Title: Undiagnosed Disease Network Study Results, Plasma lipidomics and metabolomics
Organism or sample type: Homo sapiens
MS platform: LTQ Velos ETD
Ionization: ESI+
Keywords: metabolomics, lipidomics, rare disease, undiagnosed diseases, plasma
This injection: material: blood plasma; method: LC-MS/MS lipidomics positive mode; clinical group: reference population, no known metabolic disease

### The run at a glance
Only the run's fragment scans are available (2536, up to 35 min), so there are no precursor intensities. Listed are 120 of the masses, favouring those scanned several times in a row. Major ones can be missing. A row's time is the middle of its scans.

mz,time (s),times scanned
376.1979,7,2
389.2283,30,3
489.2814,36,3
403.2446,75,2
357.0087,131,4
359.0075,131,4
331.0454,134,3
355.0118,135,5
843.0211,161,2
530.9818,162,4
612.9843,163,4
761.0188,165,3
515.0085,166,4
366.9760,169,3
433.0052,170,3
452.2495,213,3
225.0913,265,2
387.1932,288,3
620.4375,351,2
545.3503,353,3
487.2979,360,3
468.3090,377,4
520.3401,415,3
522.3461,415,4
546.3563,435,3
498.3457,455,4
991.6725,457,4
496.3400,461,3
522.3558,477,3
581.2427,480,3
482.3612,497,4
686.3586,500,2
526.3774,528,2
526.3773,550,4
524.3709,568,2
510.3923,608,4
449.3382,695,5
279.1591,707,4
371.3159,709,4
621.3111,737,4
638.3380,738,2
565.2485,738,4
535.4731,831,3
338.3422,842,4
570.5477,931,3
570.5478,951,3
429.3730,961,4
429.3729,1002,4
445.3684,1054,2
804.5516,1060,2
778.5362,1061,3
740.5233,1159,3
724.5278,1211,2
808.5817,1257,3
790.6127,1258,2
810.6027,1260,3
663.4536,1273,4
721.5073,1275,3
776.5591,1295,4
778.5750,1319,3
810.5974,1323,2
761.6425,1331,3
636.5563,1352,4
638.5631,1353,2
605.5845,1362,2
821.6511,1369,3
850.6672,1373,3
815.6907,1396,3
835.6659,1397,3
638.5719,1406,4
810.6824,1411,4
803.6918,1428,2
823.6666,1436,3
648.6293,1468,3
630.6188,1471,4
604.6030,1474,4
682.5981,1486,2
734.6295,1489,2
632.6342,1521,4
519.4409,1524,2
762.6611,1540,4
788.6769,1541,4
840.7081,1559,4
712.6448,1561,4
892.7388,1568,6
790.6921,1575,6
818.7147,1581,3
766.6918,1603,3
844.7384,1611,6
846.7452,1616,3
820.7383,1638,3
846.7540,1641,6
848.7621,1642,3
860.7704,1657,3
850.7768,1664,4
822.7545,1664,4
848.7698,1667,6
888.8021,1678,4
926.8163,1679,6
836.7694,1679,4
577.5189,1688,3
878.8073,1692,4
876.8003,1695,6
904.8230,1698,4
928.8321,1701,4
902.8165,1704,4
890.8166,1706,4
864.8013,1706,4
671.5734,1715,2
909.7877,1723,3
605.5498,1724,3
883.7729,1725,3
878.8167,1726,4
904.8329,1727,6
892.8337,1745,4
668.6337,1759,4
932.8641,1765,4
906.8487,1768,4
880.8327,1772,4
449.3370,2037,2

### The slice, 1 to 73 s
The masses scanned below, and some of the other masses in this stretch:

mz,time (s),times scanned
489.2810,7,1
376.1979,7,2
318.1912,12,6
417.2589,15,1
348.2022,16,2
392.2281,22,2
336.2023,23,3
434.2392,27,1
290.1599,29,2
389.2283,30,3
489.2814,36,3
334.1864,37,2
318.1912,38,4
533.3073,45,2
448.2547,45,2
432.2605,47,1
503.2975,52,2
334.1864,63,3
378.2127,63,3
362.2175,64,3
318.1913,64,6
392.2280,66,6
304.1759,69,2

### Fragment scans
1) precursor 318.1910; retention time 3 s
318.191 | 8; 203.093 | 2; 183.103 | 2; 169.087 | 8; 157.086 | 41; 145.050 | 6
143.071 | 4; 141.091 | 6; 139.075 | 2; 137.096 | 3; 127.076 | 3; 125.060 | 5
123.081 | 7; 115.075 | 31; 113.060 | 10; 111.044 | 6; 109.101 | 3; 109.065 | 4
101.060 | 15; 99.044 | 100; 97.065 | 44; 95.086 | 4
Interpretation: Fragment formulas: 99.044 C5H7O2+, 97.065 C6H9O+. Ion C15H28NO6+, likely [M+NH4]+ of C15H24O6; structure open.

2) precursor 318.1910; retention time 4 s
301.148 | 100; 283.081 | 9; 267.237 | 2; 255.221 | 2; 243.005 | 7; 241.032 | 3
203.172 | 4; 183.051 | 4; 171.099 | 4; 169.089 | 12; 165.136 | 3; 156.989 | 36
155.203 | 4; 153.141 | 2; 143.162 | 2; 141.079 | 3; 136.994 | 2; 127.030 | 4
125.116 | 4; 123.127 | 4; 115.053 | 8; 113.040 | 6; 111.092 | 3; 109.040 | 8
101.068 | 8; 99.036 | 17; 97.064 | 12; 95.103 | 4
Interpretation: Ion formula C15H28NO6+; adduct and structure open. This scan alone may not settle the call. Much of the strong signal is not assigned to this ion.

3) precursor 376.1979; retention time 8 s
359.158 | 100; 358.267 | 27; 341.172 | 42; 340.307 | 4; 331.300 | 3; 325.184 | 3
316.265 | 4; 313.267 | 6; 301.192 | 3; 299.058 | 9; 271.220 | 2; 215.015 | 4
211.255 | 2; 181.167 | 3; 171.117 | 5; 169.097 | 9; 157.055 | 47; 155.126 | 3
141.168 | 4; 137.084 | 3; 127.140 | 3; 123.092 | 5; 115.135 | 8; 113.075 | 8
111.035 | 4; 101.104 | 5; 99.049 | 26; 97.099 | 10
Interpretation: Tentative composition C17H30NO8+. This scan alone may not settle the call.

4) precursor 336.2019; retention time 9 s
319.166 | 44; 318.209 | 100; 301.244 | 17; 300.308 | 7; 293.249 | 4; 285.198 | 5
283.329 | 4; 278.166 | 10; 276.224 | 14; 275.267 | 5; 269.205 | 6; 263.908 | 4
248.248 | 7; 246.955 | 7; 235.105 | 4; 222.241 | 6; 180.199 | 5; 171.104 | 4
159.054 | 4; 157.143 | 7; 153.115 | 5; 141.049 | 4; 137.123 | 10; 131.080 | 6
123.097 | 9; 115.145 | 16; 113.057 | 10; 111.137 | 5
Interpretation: Tentative composition C15H30NO7+. This ion alone may not settle the call.

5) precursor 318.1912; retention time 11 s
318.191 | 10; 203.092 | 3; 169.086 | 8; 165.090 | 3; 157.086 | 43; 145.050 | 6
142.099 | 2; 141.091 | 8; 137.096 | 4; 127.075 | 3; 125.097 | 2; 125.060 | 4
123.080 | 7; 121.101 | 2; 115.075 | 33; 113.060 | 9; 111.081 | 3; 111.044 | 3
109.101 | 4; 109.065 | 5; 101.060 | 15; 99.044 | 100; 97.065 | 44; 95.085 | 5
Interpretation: Ion C15H28NO6+, likely [M+NH4]+ of C15H24O6; structure open.

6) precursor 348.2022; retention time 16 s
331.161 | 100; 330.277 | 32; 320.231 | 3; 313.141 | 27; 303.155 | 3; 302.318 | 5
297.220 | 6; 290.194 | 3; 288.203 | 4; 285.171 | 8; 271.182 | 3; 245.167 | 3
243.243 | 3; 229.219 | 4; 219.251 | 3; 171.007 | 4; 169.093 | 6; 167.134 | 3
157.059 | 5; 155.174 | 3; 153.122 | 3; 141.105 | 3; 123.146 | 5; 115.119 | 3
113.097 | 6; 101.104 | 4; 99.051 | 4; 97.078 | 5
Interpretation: Tentative composition C16H30NO7+. This scan alone may not settle the call.

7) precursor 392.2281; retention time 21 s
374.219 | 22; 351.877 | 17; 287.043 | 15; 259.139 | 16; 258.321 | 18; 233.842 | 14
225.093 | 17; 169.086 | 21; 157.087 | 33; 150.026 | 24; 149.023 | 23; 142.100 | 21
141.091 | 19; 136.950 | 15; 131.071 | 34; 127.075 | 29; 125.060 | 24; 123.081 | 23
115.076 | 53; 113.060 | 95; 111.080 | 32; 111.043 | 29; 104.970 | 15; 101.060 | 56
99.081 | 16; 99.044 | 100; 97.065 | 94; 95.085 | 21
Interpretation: Fragment formulas: 131.071 C6H11O3+, 115.076 C6H11O2+, 113.060 C6H9O2+, 101.060 C5H9O2+, 99.044 C5H7O2+, 97.065 C6H9O+. Tentative composition C18H34NO8+.

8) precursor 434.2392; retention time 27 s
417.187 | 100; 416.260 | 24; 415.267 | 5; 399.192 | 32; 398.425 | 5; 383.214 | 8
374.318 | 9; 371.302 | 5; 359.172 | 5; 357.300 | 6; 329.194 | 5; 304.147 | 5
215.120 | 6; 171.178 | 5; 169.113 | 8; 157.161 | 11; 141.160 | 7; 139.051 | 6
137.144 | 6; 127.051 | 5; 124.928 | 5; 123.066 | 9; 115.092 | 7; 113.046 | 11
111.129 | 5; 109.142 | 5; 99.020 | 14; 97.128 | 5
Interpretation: Tentative composition C20H36NO9+. This scan alone may not settle the call.

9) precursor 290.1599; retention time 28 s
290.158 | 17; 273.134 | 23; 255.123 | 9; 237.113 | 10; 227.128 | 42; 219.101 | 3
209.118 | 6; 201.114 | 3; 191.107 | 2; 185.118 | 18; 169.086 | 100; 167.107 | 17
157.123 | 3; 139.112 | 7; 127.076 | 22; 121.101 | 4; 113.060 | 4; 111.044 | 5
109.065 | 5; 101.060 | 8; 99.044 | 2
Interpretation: Assigned product ions: 273.134 C13H21O6+, 227.128 C12H19O4+, 169.086 C9H13O3+. Ion C13H24NO6+, likely [M+NH4]+ of C13H20O6; structure open.
Chance of each structure for C13H20O6 [M+NH4]+:
- 6,8-dioxotridecanedioic acid, O=C(O)CCCCC(=O)CC(=O)CCCCC(=O)O: 5%
- CCC1CC(=O)OC(C)CC(=O)OC(C)CC(=O)O1: 3%
- CC(C)(CC(=O)CC(=O)CC(C)(C)C(=O)O)C(=O)O (in silico): 3%
- not listed: 89%

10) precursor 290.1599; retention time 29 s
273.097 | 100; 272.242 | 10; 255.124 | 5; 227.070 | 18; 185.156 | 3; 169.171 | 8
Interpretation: Ion formula C13H24NO6+; adduct and structure open. This scan alone may not settle the call. Much of the strong signal is not assigned to this ion.

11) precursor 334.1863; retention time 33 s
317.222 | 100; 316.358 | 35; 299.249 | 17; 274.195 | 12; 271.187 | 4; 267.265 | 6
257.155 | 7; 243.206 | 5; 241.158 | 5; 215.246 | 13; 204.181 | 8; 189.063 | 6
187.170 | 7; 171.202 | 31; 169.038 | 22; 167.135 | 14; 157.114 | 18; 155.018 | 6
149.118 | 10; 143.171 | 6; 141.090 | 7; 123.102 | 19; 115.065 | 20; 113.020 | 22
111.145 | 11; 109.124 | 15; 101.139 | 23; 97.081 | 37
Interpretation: Tentative composition C15H28NO7+. This scan alone may not settle the call. Much of the strong signal is not assigned to this ion.

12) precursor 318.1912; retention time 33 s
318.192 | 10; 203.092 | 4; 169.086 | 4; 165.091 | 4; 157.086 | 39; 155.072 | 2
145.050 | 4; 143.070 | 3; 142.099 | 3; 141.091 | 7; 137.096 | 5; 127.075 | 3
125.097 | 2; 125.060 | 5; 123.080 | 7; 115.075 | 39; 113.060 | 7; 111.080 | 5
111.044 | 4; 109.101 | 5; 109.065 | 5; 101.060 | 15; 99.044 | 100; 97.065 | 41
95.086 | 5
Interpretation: Assigned product ions: 99.044 C5H7O2+, 97.065 C6H9O+. Ion formula C15H28NO6+; adduct and structure open.

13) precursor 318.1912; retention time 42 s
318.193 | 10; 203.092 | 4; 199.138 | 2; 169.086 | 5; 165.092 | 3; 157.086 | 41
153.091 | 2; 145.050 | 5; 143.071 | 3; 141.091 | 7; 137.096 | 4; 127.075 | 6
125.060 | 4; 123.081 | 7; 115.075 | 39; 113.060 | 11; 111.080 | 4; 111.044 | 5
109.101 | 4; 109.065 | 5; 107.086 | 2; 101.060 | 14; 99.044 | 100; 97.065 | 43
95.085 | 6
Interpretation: Assigned ions: 157.086 C8H13O3+, 99.044 C5H7O2+, 97.065 C6H9O+. Ion formula C15H28NO6+; adduct and structure open.

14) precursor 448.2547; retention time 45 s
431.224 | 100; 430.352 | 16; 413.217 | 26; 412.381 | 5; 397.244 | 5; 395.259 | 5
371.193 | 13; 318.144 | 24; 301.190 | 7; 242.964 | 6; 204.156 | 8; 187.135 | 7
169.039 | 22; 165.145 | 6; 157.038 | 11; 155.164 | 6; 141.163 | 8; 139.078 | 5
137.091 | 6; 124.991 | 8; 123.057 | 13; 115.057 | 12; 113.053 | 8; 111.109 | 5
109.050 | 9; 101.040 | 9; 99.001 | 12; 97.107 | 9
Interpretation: Neutral losses: H2O + NH3 to 413.217. Fragments with one fitting formula: 141.163 C10H21+, 109.050 C3H9O4+. Formula: undetermined. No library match.

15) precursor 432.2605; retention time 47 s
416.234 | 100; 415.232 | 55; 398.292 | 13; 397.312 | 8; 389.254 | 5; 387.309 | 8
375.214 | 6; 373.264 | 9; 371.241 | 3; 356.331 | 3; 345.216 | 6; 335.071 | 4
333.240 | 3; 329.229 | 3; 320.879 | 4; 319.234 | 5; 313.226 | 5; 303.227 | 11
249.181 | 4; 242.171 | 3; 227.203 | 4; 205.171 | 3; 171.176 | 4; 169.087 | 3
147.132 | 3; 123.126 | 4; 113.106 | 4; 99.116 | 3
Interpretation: Tentative composition C21H38NO8+. This scan alone may not settle the call. Much of the strong signal is not assigned to this ion.

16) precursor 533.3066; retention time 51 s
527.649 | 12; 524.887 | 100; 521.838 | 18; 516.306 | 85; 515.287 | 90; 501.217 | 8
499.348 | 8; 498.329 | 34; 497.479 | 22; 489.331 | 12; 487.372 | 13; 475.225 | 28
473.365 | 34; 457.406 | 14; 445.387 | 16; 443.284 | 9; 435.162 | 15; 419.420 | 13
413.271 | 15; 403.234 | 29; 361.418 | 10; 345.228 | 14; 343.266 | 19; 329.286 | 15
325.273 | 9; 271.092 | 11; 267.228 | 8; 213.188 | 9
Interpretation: Tentative composition C28H46NaO8+. This scan alone may not settle the call.

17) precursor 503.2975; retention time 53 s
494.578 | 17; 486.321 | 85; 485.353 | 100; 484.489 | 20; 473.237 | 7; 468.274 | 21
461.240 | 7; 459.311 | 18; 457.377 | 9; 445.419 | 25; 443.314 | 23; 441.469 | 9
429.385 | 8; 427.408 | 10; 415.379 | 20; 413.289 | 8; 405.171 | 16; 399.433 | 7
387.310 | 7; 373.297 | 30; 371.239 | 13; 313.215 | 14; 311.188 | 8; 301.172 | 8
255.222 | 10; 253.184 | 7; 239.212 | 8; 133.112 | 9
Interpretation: Tentative composition C27H44NaO7+. This scan alone may not settle the call.

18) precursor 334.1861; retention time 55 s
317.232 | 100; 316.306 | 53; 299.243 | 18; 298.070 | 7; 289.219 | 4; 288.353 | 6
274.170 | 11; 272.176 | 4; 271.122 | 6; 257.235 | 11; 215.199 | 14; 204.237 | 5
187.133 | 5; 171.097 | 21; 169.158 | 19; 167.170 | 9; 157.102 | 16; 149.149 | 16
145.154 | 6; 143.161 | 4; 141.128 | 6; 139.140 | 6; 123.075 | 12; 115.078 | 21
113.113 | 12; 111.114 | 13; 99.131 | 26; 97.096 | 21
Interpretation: Fragments with one fitting formula: 141.128 C9H17O+. Formula: undetermined. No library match.

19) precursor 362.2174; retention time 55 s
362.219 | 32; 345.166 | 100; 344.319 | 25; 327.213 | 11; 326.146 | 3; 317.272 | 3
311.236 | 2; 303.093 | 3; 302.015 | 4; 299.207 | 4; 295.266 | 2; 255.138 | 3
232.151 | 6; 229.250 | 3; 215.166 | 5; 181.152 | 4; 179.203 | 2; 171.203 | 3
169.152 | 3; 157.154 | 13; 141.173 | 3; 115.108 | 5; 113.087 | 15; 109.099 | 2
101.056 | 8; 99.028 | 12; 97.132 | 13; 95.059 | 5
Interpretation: Ion formula C17H32NO7+; adduct and structure open. This scan alone may not settle the call. Much of the strong signal is not assigned to this ion.

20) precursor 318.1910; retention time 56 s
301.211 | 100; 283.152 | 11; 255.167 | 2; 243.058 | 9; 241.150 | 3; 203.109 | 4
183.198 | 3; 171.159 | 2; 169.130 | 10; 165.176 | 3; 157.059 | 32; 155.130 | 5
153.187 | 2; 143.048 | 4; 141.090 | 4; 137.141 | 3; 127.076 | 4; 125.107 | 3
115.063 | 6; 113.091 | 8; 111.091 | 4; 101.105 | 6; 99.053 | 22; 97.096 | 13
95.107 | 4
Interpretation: Ion formula C15H28NO6+; adduct and structure open. This scan alone may not settle the call. Much of the strong signal is not assigned to this ion.

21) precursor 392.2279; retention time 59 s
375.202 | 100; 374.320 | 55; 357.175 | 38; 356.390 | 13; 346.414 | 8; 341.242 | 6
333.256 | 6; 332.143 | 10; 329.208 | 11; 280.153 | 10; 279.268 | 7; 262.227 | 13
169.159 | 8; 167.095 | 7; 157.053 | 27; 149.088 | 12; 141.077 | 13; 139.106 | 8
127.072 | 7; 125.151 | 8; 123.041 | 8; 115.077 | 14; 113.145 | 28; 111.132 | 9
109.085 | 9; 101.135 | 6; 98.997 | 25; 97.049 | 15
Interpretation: Neutral losses: NH3 to 375.202. Fragments with one fitting formula: 141.077 C5H9N4O+. Formula: undetermined. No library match.

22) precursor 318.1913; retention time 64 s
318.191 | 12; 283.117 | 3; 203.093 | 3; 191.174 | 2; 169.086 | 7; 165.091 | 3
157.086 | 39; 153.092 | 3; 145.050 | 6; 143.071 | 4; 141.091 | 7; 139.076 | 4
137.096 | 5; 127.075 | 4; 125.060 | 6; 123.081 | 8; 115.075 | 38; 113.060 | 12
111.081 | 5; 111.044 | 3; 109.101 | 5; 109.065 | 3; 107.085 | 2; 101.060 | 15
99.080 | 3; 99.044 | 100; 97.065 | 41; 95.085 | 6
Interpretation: Peaks explained: 157.086 C8H13O3+, 115.075 C6H11O2+, 113.060 C6H9O2+, 101.060 C5H9O2+, 99.044 C5H7O2+, 97.065 C6H9O+. Ion formula C15H28NO6+; adduct and structure open.

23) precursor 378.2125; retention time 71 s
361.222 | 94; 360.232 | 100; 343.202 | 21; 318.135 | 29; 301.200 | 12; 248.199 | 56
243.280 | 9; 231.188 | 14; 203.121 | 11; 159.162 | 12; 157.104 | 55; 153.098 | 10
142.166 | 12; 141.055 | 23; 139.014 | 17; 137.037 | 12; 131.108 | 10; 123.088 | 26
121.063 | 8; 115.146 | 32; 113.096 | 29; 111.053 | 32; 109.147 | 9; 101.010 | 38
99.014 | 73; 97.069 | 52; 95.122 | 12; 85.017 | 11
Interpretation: Tentative composition C17H32NO8+. This scan alone may not settle the call.

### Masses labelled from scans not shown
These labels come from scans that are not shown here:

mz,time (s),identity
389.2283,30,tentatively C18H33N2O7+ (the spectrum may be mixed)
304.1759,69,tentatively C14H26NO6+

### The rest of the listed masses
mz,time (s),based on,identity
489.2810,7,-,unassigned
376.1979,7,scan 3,tentatively C17H30NO8+
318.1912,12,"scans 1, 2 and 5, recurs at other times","probably C15H24O6 [M+NH4]+ (perhaps background, or a peak's tail)"
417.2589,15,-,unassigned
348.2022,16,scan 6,tentatively C16H30NO7+
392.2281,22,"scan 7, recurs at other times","tentatively C18H34NO8+ (perhaps background, or a peak's tail)"
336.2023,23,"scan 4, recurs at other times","tentatively C15H30NO7+ (perhaps background, or a peak's tail)"
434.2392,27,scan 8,tentatively C20H36NO9+
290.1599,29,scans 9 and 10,probably C13H20O6 [M+NH4]+
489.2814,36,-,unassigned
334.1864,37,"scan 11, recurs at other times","tentatively C15H28NO7+ (the spectrum may be mixed) (perhaps background, or a peak's tail)"
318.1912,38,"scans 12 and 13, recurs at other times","C15H28NO6+ (perhaps background, or a peak's tail)"
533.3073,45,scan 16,tentatively C28H46NaO8+
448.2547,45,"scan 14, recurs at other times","unassigned (perhaps background, or a peak's tail)"
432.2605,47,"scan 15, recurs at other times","tentatively C21H38NO8+ (the spectrum may be mixed) (perhaps background, or a peak's tail)"
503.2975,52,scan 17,tentatively C27H44NaO7+
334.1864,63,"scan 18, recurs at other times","unassigned (perhaps background, or a peak's tail)"
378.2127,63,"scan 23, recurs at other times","tentatively C17H32NO8+ (perhaps background, or a peak's tail)"
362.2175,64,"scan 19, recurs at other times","probably C17H32NO7+ (the spectrum may be mixed) (perhaps background, or a peak's tail)"
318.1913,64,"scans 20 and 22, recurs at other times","probably C15H28NO6+ (the spectrum may be mixed) (perhaps background, or a peak's tail)"
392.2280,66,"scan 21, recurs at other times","unassigned (perhaps background, or a peak's tail)"